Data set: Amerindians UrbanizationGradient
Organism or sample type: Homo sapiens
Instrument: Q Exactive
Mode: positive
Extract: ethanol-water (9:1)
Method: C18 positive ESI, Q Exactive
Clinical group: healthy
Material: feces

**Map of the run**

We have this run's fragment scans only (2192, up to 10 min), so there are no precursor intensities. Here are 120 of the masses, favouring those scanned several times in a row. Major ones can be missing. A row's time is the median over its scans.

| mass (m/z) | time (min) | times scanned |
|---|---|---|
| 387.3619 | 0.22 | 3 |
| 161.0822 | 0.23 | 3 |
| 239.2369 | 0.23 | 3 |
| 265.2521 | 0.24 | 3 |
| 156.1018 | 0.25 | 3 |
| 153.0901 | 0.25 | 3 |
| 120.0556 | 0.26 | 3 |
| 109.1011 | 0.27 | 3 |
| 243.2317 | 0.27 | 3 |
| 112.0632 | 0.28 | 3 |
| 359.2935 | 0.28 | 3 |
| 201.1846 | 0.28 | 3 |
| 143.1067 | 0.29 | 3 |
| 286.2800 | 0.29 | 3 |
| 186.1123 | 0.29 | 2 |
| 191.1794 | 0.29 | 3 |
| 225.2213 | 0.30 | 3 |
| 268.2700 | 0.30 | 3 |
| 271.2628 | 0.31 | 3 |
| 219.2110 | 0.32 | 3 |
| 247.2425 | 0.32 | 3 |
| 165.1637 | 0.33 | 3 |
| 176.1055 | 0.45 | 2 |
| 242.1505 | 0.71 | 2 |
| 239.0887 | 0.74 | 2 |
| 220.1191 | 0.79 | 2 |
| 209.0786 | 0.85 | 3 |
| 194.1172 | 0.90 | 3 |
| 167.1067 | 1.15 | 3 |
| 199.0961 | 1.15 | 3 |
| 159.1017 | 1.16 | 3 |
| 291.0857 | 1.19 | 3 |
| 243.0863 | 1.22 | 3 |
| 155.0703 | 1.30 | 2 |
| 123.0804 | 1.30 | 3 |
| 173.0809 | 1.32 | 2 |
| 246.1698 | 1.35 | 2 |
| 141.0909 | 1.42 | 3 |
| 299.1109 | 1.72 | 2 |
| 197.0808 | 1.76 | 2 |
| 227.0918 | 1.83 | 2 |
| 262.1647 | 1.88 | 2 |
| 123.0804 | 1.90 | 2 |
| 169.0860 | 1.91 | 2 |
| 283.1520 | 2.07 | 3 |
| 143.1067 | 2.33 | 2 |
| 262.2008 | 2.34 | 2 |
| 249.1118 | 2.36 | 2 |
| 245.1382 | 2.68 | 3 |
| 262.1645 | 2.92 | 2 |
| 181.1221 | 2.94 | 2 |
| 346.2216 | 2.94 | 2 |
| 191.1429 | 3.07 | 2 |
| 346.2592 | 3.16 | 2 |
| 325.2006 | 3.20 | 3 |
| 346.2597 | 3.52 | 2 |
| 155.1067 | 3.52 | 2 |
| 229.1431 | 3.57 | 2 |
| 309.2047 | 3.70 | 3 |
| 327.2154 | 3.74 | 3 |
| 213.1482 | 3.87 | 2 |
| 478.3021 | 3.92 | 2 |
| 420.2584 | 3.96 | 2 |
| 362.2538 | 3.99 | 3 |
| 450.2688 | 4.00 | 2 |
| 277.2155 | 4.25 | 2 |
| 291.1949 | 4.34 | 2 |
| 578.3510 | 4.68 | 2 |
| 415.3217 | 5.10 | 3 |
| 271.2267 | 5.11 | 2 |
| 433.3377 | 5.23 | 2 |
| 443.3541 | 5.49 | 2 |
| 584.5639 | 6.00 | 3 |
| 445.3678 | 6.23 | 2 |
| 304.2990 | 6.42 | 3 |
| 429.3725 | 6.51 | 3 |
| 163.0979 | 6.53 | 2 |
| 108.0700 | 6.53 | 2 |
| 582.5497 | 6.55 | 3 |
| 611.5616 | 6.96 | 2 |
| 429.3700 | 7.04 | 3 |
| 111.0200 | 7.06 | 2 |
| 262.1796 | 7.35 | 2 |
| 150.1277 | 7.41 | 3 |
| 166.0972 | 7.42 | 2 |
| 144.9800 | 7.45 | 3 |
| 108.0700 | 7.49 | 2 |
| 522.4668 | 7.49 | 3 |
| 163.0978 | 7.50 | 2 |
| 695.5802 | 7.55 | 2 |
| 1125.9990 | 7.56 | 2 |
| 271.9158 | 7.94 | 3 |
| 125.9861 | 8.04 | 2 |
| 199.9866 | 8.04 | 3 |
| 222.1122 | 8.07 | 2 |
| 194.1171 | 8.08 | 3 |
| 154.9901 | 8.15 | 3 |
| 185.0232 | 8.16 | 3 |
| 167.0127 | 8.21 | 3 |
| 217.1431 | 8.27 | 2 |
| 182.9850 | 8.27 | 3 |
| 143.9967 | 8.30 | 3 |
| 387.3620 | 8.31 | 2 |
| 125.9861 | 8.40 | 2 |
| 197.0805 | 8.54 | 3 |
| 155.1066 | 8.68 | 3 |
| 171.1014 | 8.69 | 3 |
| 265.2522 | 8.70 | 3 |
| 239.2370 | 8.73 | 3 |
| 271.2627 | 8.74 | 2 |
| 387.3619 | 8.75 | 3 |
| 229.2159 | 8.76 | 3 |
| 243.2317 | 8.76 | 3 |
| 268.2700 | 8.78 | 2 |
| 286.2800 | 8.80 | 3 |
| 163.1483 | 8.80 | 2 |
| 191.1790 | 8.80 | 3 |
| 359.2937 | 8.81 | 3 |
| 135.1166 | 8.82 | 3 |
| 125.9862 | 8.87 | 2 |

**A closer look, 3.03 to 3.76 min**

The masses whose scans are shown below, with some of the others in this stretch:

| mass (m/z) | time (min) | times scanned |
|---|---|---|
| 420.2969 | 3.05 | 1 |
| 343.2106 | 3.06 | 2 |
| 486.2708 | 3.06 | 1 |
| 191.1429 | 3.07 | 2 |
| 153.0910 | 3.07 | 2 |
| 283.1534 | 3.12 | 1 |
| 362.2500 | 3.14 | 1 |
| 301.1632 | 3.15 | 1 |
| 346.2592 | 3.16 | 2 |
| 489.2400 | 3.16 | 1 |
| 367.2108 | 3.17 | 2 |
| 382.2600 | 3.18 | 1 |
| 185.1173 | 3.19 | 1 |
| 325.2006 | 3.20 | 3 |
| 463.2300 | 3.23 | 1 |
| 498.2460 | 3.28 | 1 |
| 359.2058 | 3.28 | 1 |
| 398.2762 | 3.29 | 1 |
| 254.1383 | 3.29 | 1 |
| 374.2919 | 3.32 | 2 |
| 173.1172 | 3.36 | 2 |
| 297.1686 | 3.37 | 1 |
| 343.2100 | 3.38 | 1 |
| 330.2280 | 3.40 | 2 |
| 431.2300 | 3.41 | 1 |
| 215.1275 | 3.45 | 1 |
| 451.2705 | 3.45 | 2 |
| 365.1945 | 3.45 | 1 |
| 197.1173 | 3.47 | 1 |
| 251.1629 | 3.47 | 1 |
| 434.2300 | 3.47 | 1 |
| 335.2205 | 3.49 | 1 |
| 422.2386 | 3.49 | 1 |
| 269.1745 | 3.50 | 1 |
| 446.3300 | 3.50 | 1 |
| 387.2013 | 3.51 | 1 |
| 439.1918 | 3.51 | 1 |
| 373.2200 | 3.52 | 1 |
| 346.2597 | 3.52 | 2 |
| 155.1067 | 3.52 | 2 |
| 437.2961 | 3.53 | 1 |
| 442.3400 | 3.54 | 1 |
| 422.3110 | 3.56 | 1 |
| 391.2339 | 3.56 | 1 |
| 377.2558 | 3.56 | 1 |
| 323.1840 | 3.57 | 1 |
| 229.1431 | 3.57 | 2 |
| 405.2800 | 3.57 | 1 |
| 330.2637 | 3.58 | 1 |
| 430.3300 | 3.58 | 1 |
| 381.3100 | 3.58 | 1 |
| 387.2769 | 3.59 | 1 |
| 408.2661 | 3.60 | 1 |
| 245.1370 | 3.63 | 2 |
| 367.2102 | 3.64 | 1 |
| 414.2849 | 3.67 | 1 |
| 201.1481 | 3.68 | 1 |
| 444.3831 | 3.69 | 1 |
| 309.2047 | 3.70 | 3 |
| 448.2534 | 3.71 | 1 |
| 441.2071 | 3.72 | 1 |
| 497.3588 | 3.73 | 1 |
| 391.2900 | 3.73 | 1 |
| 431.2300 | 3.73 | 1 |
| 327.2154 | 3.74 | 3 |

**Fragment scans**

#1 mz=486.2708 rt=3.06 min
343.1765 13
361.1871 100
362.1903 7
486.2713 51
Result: No confident formula. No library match.

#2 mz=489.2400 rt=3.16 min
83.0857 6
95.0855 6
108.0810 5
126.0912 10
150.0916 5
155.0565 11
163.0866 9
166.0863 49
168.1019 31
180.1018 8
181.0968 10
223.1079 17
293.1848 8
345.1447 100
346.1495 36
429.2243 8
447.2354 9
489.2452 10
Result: Ion formula probably C27H30FN6O2+.
Peaks: 489.2452: C27H30FN6O2+ (precursor) | 345.1447: C19H17N6O+ (loss of C8H13FO) | 223.1079: C9H13N5O2+• | 181.0968: C9H13N2O2+ | 180.1018: C10H14NO2+ | 168.1019: C9H14NO2+ | 166.0863: C9H12NO2+ | 163.0866: C9H11N2O+ | 155.0565: C5H7N4O2+ | 126.0912: C7H12NO+ | 95.0855: C7H11+ | 83.0857: C6H11+

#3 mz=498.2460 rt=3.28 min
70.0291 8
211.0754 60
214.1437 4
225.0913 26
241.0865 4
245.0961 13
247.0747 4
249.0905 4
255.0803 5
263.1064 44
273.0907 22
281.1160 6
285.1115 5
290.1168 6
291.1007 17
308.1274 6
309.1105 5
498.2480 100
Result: Ranked ion formulas (unconfirmed): C21H41NO10P+ 0.56; C28H36NO7+ 0.33; C26H37NNaO7+ 0.11. Assuming C21H41NO10P+: fragment formulas: 309.1105 C12H22O7P+, 308.1274 C12H23NO6P+, 291.1007 C12H20O6P+, 290.1168 C12H21NO5P+, 285.1115 C10H22O7P+, 281.1160 C11H22O6P+, 273.0907 C19H13O2+, 263.1064 C18H15O2+, 255.0803 C19H11O+, 249.0905 C17H13O2+, 245.0961 C18H13O+, 241.0865 C15H13O3+, 225.0913 C15H13O2+, 214.1437 C11H20NO3+, 211.0754 C14H11O2+, 70.0291 C3H4NO+. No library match.

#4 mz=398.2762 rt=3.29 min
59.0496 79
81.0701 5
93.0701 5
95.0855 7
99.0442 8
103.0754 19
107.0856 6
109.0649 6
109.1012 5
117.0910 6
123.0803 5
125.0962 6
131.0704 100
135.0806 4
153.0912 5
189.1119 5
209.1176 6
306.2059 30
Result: Ion formula probably C18H40NO8+. A better scan would help confirm this.
Ranked candidates for C18H36O8 [M+NH4]+: CC(O)COC(C)COC(C)COC(C)COC(C)COC(C)C(=O)O (in silico) 0.12 | something else 0.88
Peaks: 209.1176: C12H17O3+ | 189.1119: C9H17O4+ | 153.0912: C9H13O2+ | 135.0806: C9H11O+ | 131.0704: C6H11O3+ | 123.0803: C8H11O+ | 117.0910: C6H13O2+ | 109.1012: C8H13+ | 109.0649: C7H9O+ | 107.0856: C8H11+ | 103.0754: C5H11O2+ | 99.0442: C5H7O2+ | 95.0855: C7H11+ | 93.0701: C7H9+ | 81.0701: C6H9+ | 59.0496: C3H7O+

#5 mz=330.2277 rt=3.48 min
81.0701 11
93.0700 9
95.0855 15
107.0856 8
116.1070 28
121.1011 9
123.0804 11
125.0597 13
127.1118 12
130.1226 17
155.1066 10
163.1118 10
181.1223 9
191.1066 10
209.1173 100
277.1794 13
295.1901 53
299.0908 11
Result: Ion formula C17H32NO5+; adduct and structure open.
Peaks: 295.1901: C17H27O4+ (loss of H2O + NH3) | 277.1794: C17H25O3+ (loss of 2 H2O + NH3) | 181.1223: C11H17O2+ (loss of C6H15NO3) | 163.1118: C11H15O+ | 155.1066: C9H15O2+ (loss of C8H17NO3) | 127.1118: C8H15O+ | 125.0597: C7H9O2+ | 123.0804: C8H11O+ | 107.0856: C8H11+ | 95.0855: C7H11+ | 93.0700: C7H9+ | 81.0701: C6H9+

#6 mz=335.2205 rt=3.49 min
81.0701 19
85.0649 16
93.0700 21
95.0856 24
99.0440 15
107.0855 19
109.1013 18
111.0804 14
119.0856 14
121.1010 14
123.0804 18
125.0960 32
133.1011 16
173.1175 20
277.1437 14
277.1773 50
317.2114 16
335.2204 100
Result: Ion formula C20H31O4+; adduct and structure open.
Peaks: 335.2204: C20H31O4+ (precursor) | 317.2114: C20H29O3+ (loss of H2O) | 277.1437: C16H21O4+ (loss of C4H10) | 173.1175: C9H17O3+ (loss of C11H14O) | 123.0804: C8H11O+ | 119.0856: C9H11+ | 111.0804: C7H11O+ | 109.1013: C8H13+ | 107.0855: C8H11+ | 99.0440: C5H7O2+ | 95.0856: C7H11+ | 93.0700: C7H9+ | 85.0649: C5H9O+ | 81.0701: C6H9+

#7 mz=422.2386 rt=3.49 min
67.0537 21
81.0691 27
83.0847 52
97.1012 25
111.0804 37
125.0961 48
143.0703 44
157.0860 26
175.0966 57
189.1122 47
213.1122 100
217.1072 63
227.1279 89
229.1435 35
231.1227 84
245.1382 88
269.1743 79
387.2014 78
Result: Ion formula probably C19H36NO9+.
Peaks: 387.2014: C19H31O8+ (loss of H2O + NH3) | 269.1743: C15H25O4+ (loss of C4H11NO5) | 245.1382: C12H21O5+ (loss of C7H15NO4) | 231.1227: C11H19O5+ (loss of C8H17NO4) | 229.1435: C12H21O4+ (loss of C7H15NO5) | 227.1279: C12H19O4+ (loss of C7H17NO5) | 217.1072: C10H17O5+ | 213.1122: C11H17O4+ | 189.1122: C9H17O4+ | 175.0966: C8H15O4+ | 157.0860: C8H13O3+ | 143.0703: C7H11O3+ | 111.0804: C7H11O+ | 97.1012: C7H13+ | 83.0847: C6H11+ | 81.0691: C6H9+ | 67.0537: C5H7+

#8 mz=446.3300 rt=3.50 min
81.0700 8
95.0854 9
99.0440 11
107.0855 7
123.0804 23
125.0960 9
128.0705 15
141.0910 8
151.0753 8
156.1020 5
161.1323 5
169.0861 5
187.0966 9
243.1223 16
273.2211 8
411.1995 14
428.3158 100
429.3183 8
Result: Low-mass fragments fit 161.1323 C12H17+, 107.0855 C8H11+, 95.0854 C7H11+, 81.0700 C6H9+. No confident formula. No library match.

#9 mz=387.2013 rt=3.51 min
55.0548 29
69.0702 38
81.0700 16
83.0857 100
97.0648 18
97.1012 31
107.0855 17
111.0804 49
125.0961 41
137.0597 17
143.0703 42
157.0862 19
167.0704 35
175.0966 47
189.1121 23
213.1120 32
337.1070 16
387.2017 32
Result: Ion C19H31O8+, likely [M+H]+ of C19H30O8; structure open.
Peaks: 387.2017: C19H31O8+ (precursor) | 213.1120: C11H17O4+ (loss of C8H14O4) | 189.1121: C9H17O4+ (loss of C10H14O4) | 175.0966: C8H15O4+ | 167.0704: C9H11O3+ | 157.0862: C8H13O3+ | 143.0703: C7H11O3+ | 137.0597: C8H9O2+ | 111.0804: C7H11O+ | 107.0855: C8H11+ | 97.1012: C7H13+ | 97.0648: C6H9O+ | 83.0857: C6H11+ | 81.0700: C6H9+ | 69.0702: C5H9+ | 55.0548: C4H7+

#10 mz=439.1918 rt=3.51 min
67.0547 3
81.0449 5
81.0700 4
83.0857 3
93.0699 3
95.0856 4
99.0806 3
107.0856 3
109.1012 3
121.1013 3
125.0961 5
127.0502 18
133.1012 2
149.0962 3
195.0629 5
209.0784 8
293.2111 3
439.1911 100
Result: Ion C20H32NaO9+, likely [M+Na]+ of C20H32O9; structure open. A better scan would help confirm this.
Peaks: 439.1911: C20H32NaO9+ (precursor) | 293.2111: C18H29O3+ (loss of C2H3NaO6) | 209.0784: C9H14NaO4+ | 195.0629: C8H12NaO4+ | 149.0962: C10H13O+ | 109.1012: C8H13+ | 107.0856: C8H11+ | 99.0806: C6H11O+ | 95.0856: C7H11+ | 93.0699: C7H9+ | 83.0857: C6H11+ | 81.0700: C6H9+ | 67.0547: C5H7+

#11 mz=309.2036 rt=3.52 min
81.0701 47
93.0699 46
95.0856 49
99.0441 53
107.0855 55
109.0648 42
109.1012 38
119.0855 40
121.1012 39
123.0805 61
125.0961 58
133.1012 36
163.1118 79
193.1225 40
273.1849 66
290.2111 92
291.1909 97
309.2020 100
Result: Ion formula probably C18H29O4+. A better scan would help confirm this.
Peaks: 273.1849: C18H25O2+ (loss of 2 H2O) | 193.1225: C12H17O2+ (loss of C6H12O2) | 163.1118: C11H15O+ (loss of C7H14O3) | 123.0805: C8H11O+ (loss of C10H18O3) | 119.0855: C9H11+ (loss of C9H18O4) | 109.1012: C8H13+ | 109.0648: C7H9O+ | 107.0855: C8H11+ | 99.0441: C5H7O2+ | 95.0856: C7H11+ | 93.0699: C7H9+ | 81.0701: C6H9+

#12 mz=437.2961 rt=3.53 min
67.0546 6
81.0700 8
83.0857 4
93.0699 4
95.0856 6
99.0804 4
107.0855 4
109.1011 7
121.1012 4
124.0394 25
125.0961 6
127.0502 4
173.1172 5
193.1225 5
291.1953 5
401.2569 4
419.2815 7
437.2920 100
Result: Low-mass fragments fit 127.0502 C5H7N2O2+, 109.1011 C8H13+, 107.0855 C8H11+, 95.0856 C7H11+, 93.0699 C7H9+, 83.0857 C6H11+, 81.0700 C6H9+, 67.0546 C5H7+. No confident formula. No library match.

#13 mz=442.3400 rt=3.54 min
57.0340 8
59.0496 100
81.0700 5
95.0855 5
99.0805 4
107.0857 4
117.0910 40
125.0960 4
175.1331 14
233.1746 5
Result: [M+NH4]+ of C21H44O8, probably PPG (7), CC(O)COC(C)COC(C)COC(C)COC(C)COC(C)COC(C)CO.
Ranked candidates for C21H44O8 [M+NH4]+: PPG (7), CC(O)COC(C)COC(C)COC(C)COC(C)COC(C)COC(C)CO 0.71 | CC(O)COCC(C)OCC(C)OCC(C)OCC(C)OCC(C)OCC(C)O 0.05 | something else 0.24
Peaks: 233.1746: C12H25O4+ | 175.1331: C9H19O3+ | 117.0910: C6H13O2+ | 107.0857: C8H11+ | 99.0805: C6H11O+ | 95.0855: C7H11+ | 81.0700: C6H9+ | 59.0496: C3H7O+ | 57.0340: C3H5O+

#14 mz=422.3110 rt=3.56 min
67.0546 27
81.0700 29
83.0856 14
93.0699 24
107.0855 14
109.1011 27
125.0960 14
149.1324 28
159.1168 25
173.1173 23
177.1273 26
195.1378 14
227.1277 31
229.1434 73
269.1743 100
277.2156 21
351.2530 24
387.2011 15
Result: Ion formula C21H44NO7+; adduct and structure open.
Peaks: 351.2530: C21H35O4+ | 277.2156: C18H29O2+ | 229.1434: C12H21O4+ | 227.1277: C12H19O4+ | 195.1378: C12H19O2+ | 177.1273: C12H17O+ | 173.1173: C9H17O3+ | 159.1168: C12H15+ | 149.1324: C11H17+ | 109.1011: C8H13+ | 107.0855: C8H11+ | 93.0699: C7H9+ | 83.0856: C6H11+ | 81.0700: C6H9+ | 67.0546: C5H7+

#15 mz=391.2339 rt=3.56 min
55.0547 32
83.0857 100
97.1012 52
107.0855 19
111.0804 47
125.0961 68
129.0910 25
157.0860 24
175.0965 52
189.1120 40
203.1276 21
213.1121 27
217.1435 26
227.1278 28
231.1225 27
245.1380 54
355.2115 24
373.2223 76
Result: Ion formula probably C19H35O8+.
Peaks: 373.2223: C19H33O7+ (loss of H2O) | 355.2115: C19H31O6+ (loss of 2 H2O) | 245.1380: C12H21O5+ (loss of C7H14O3) | 231.1225: C11H19O5+ (loss of C8H16O3) | 227.1278: C12H19O4+ (loss of C7H16O4) | 217.1435: C11H21O4+ (loss of C8H14O4) | 213.1121: C11H17O4+ (loss of C8H18O4) | 203.1276: C10H19O4+ (loss of C9H16O4) | 189.1120: C9H17O4+ | 175.0965: C8H15O4+ | 157.0860: C8H13O3+ | 129.0910: C7H13O2+ | 111.0804: C7H11O+ | 107.0855: C8H11+ | 97.1012: C7H13+ | 83.0857: C6H11+ | 55.0547: C4H7+

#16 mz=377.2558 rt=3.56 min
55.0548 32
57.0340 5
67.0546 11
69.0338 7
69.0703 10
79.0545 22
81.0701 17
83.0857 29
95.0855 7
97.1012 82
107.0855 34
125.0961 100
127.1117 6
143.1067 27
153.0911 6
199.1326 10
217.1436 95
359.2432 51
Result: Ion formula probably C19H37O7+.
Peaks: 359.2432: C19H35O6+ (loss of H2O) | 217.1436: C11H21O4+ (loss of C8H16O3) | 199.1326: C11H19O3+ (loss of C8H18O4) | 153.0911: C9H13O2+ | 143.1067: C8H15O2+ | 127.1117: C8H15O+ | 107.0855: C8H11+ | 97.1012: C7H13+ | 95.0855: C7H11+ | 83.0857: C6H11+ | 81.0701: C6H9+ | 79.0545: C6H7+ | 69.0703: C5H9+ | 69.0338: C4H5O+ | 67.0546: C5H7+ | 57.0340: C3H5O+ | 55.0548: C4H7+

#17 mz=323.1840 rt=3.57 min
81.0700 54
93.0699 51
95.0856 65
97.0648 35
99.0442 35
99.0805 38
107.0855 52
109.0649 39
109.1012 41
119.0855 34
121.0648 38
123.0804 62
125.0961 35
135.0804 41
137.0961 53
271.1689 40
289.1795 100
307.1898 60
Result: Ion formula probably C18H27O5+. A better scan would help confirm this.
Peaks: 137.0961: C9H13O+ (loss of C9H14O4) | 135.0804: C9H11O+ (loss of C9H16O4) | 123.0804: C8H11O+ | 121.0648: C8H9O+ | 119.0855: C9H11+ | 109.1012: C8H13+ | 109.0649: C7H9O+ | 107.0855: C8H11+ | 99.0805: C6H11O+ | 99.0442: C5H7O2+ | 97.0648: C6H9O+ | 95.0856: C7H11+ | 93.0699: C7H9+ | 81.0700: C6H9+

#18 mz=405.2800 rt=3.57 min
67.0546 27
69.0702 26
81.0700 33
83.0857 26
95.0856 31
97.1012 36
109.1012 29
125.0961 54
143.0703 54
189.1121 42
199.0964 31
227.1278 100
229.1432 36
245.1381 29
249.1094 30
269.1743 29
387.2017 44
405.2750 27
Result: Low-mass fragments fit 109.1012 C8H13+, 97.1012 C7H13+, 95.0856 C7H11+, 83.0857 C6H11+, 81.0700 C6H9+, 69.0702 C5H9+, 67.0546 C5H7+. No confident formula. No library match.

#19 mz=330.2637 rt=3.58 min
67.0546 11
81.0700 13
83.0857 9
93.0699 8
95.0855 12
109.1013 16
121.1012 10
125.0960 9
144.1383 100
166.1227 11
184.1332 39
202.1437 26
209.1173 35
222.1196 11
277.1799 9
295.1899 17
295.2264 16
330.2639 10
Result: Ion formula probably C18H36NO4+.
Peaks: 330.2639: C18H36NO4+ (precursor) | 295.2264: C18H31O3+ (loss of H2O + NH3) | 202.1437: C10H20NO3+ (loss of C8H16O) | 184.1332: C10H18NO2+ (loss of C8H18O2) | 166.1227: C10H16NO+ | 144.1383: C8H18NO+ (loss of C10H18O3) | 109.1013: C8H13+ | 95.0855: C7H11+ | 93.0699: C7H9+ | 83.0857: C6H11+ | 81.0700: C6H9+ | 67.0546: C5H7+

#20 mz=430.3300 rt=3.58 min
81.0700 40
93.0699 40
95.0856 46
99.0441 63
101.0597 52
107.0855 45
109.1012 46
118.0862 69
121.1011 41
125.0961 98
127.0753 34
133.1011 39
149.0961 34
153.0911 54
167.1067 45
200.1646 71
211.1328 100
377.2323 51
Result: Ranked ion formulas (unconfirmed): C27H44NO3+ 0.57. Assuming C27H44NO3+: fragment formulas: 211.1328 C12H19O3+, 200.1646 C11H22NO2+, 167.1067 C10H15O2+, 153.0911 C9H13O2+, 149.0961 C10H13O+, 127.0753 C7H11O2+, 118.0862 C5H12NO2+, 109.1012 C8H13+, 107.0855 C8H11+, 101.0597 C5H9O2+, 99.0441 C5H7O2+, 95.0856 C7H11+, 93.0699 C7H9+, 81.0700 C6H9+. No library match.

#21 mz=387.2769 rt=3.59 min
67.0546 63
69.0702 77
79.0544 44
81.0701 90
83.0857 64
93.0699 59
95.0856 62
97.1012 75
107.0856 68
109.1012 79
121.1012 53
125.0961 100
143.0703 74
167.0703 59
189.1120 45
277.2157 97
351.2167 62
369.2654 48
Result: Ion C21H39O6+, likely [M+H]+ of C21H38O6; structure open.
Peaks: 369.2654: C21H37O5+ (loss of H2O) | 277.2157: C18H29O2+ | 189.1120: C9H17O4+ (loss of C12H22O2) | 167.0703: C9H11O3+ | 143.0703: C7H11O3+ | 109.1012: C8H13+ | 107.0856: C8H11+ | 97.1012: C7H13+ | 95.0856: C7H11+ | 93.0699: C7H9+ | 83.0857: C6H11+ | 81.0701: C6H9+ | 79.0544: C6H7+ | 69.0702: C5H9+ | 67.0546: C5H7+

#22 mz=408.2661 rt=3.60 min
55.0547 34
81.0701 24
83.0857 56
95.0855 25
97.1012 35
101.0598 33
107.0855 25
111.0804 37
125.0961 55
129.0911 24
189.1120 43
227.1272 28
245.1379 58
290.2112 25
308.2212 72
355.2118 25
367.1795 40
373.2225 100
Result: Low-mass fragments fit 107.0855 C8H11+, 97.1012 C7H13+, 95.0855 C7H11+, 83.0857 C6H11+, 81.0701 C6H9+, 55.0547 C4H7+. No confident formula. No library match.

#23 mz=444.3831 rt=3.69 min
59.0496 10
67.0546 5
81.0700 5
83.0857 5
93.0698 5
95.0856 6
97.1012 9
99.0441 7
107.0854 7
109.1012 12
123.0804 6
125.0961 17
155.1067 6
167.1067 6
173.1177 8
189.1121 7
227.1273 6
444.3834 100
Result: Low-mass fragments fit 173.1177 C9H17O3+, 109.1012 C8H13+, 107.0854 C8H11+, 97.1012 C7H13+, 95.0856 C7H11+, 93.0698 C7H9+, 83.0857 C6H11+, 81.0700 C6H9+, 67.0546 C5H7+, 59.0496 C3H7O+. Ranked ion formulas (unconfirmed): C29H50NO2+ 0.40. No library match.

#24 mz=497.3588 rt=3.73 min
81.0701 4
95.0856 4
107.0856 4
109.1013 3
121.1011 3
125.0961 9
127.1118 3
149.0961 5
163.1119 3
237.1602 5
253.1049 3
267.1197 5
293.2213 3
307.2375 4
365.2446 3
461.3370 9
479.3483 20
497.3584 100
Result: Losses from the precursor: H2O to 479.3483, 2 H2O to 461.3370. Ranked ion formulas (unconfirmed): C27H49N2O6+ 0.90. The first would be C27H48N2O6 as [M+H]+. Assuming C27H49N2O6+: assigned product ions: 479.3483 C27H47N2O5+, 461.3370 C27H45N2O4+, 365.2446 C20H33N2O4+, 307.2375 C18H31N2O2+, 293.2213 C17H29N2O2+, 237.1602 C13H21N2O2+, 163.1119 C11H15O+, 149.0961 C10H13O+, 127.1118 C8H15O+, 109.1013 C8H13+, 107.0856 C8H11+, 95.0856 C7H11+, 81.0701 C6H9+. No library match.

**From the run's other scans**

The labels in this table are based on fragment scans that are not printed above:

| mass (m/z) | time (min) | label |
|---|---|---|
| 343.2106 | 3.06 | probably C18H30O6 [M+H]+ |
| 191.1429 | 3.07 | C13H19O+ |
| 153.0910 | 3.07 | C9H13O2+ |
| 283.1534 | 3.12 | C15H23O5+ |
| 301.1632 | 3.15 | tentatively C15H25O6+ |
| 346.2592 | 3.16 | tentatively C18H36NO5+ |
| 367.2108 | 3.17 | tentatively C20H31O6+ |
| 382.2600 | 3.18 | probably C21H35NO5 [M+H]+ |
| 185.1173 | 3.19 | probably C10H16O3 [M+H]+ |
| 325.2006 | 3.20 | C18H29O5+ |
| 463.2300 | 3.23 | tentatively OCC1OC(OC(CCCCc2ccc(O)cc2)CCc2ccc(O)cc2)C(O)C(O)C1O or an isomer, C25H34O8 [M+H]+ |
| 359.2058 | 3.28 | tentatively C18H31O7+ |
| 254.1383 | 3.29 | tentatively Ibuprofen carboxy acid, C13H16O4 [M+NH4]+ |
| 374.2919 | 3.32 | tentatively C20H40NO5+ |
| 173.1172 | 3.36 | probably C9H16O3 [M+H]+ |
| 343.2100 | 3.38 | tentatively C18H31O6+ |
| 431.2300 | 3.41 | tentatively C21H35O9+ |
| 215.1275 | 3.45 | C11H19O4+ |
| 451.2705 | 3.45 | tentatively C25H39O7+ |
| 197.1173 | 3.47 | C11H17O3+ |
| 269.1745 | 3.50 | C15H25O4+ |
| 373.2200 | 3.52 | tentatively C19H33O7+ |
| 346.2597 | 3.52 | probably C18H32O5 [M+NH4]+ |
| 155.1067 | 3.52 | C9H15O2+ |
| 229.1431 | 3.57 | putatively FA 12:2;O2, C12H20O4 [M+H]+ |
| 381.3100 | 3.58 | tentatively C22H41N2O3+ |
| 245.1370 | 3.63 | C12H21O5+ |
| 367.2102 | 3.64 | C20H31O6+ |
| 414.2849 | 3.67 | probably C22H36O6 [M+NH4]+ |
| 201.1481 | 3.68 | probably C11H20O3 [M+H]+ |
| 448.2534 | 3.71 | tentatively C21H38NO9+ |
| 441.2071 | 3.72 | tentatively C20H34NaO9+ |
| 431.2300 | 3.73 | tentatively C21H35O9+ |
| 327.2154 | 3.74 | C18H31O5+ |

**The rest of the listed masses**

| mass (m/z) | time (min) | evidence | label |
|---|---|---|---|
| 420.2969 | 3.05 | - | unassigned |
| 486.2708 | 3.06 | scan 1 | unassigned |
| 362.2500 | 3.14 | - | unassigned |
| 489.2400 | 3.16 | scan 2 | tentatively C27H30FN6O2+ |
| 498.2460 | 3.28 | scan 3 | unassigned |
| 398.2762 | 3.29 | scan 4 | tentatively C18H40NO8+ |
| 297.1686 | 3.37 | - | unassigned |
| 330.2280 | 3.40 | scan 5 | C17H32NO5+ |
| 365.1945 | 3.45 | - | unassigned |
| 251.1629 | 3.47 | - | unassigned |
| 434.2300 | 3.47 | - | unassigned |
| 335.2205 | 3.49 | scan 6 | C20H31O4+ |
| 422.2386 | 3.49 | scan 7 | tentatively C19H36NO9+ |
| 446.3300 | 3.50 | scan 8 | unassigned |
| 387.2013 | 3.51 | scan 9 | probably C19H30O8 [M+H]+ |
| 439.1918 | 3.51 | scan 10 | probably C20H32O9 [M+Na]+ |
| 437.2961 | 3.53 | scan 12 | unassigned |
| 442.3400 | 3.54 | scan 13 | likely PPG (7), C21H44O8 [M+NH4]+, usually a lab contaminant |
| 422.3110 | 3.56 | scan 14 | C21H44NO7+ |
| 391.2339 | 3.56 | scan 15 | tentatively C19H35O8+ |
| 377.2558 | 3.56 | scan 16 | tentatively C19H37O7+ |
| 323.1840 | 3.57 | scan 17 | tentatively C18H27O5+ |
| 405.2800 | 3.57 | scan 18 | unassigned |
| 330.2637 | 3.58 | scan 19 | tentatively C18H36NO4+ |
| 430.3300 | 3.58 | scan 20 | unassigned |
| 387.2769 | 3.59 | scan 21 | probably C21H38O6 [M+H]+ |
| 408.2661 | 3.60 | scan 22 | unassigned |
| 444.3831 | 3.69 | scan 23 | unassigned |
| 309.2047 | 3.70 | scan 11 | tentatively C18H29O4+ |
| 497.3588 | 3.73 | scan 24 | unassigned |
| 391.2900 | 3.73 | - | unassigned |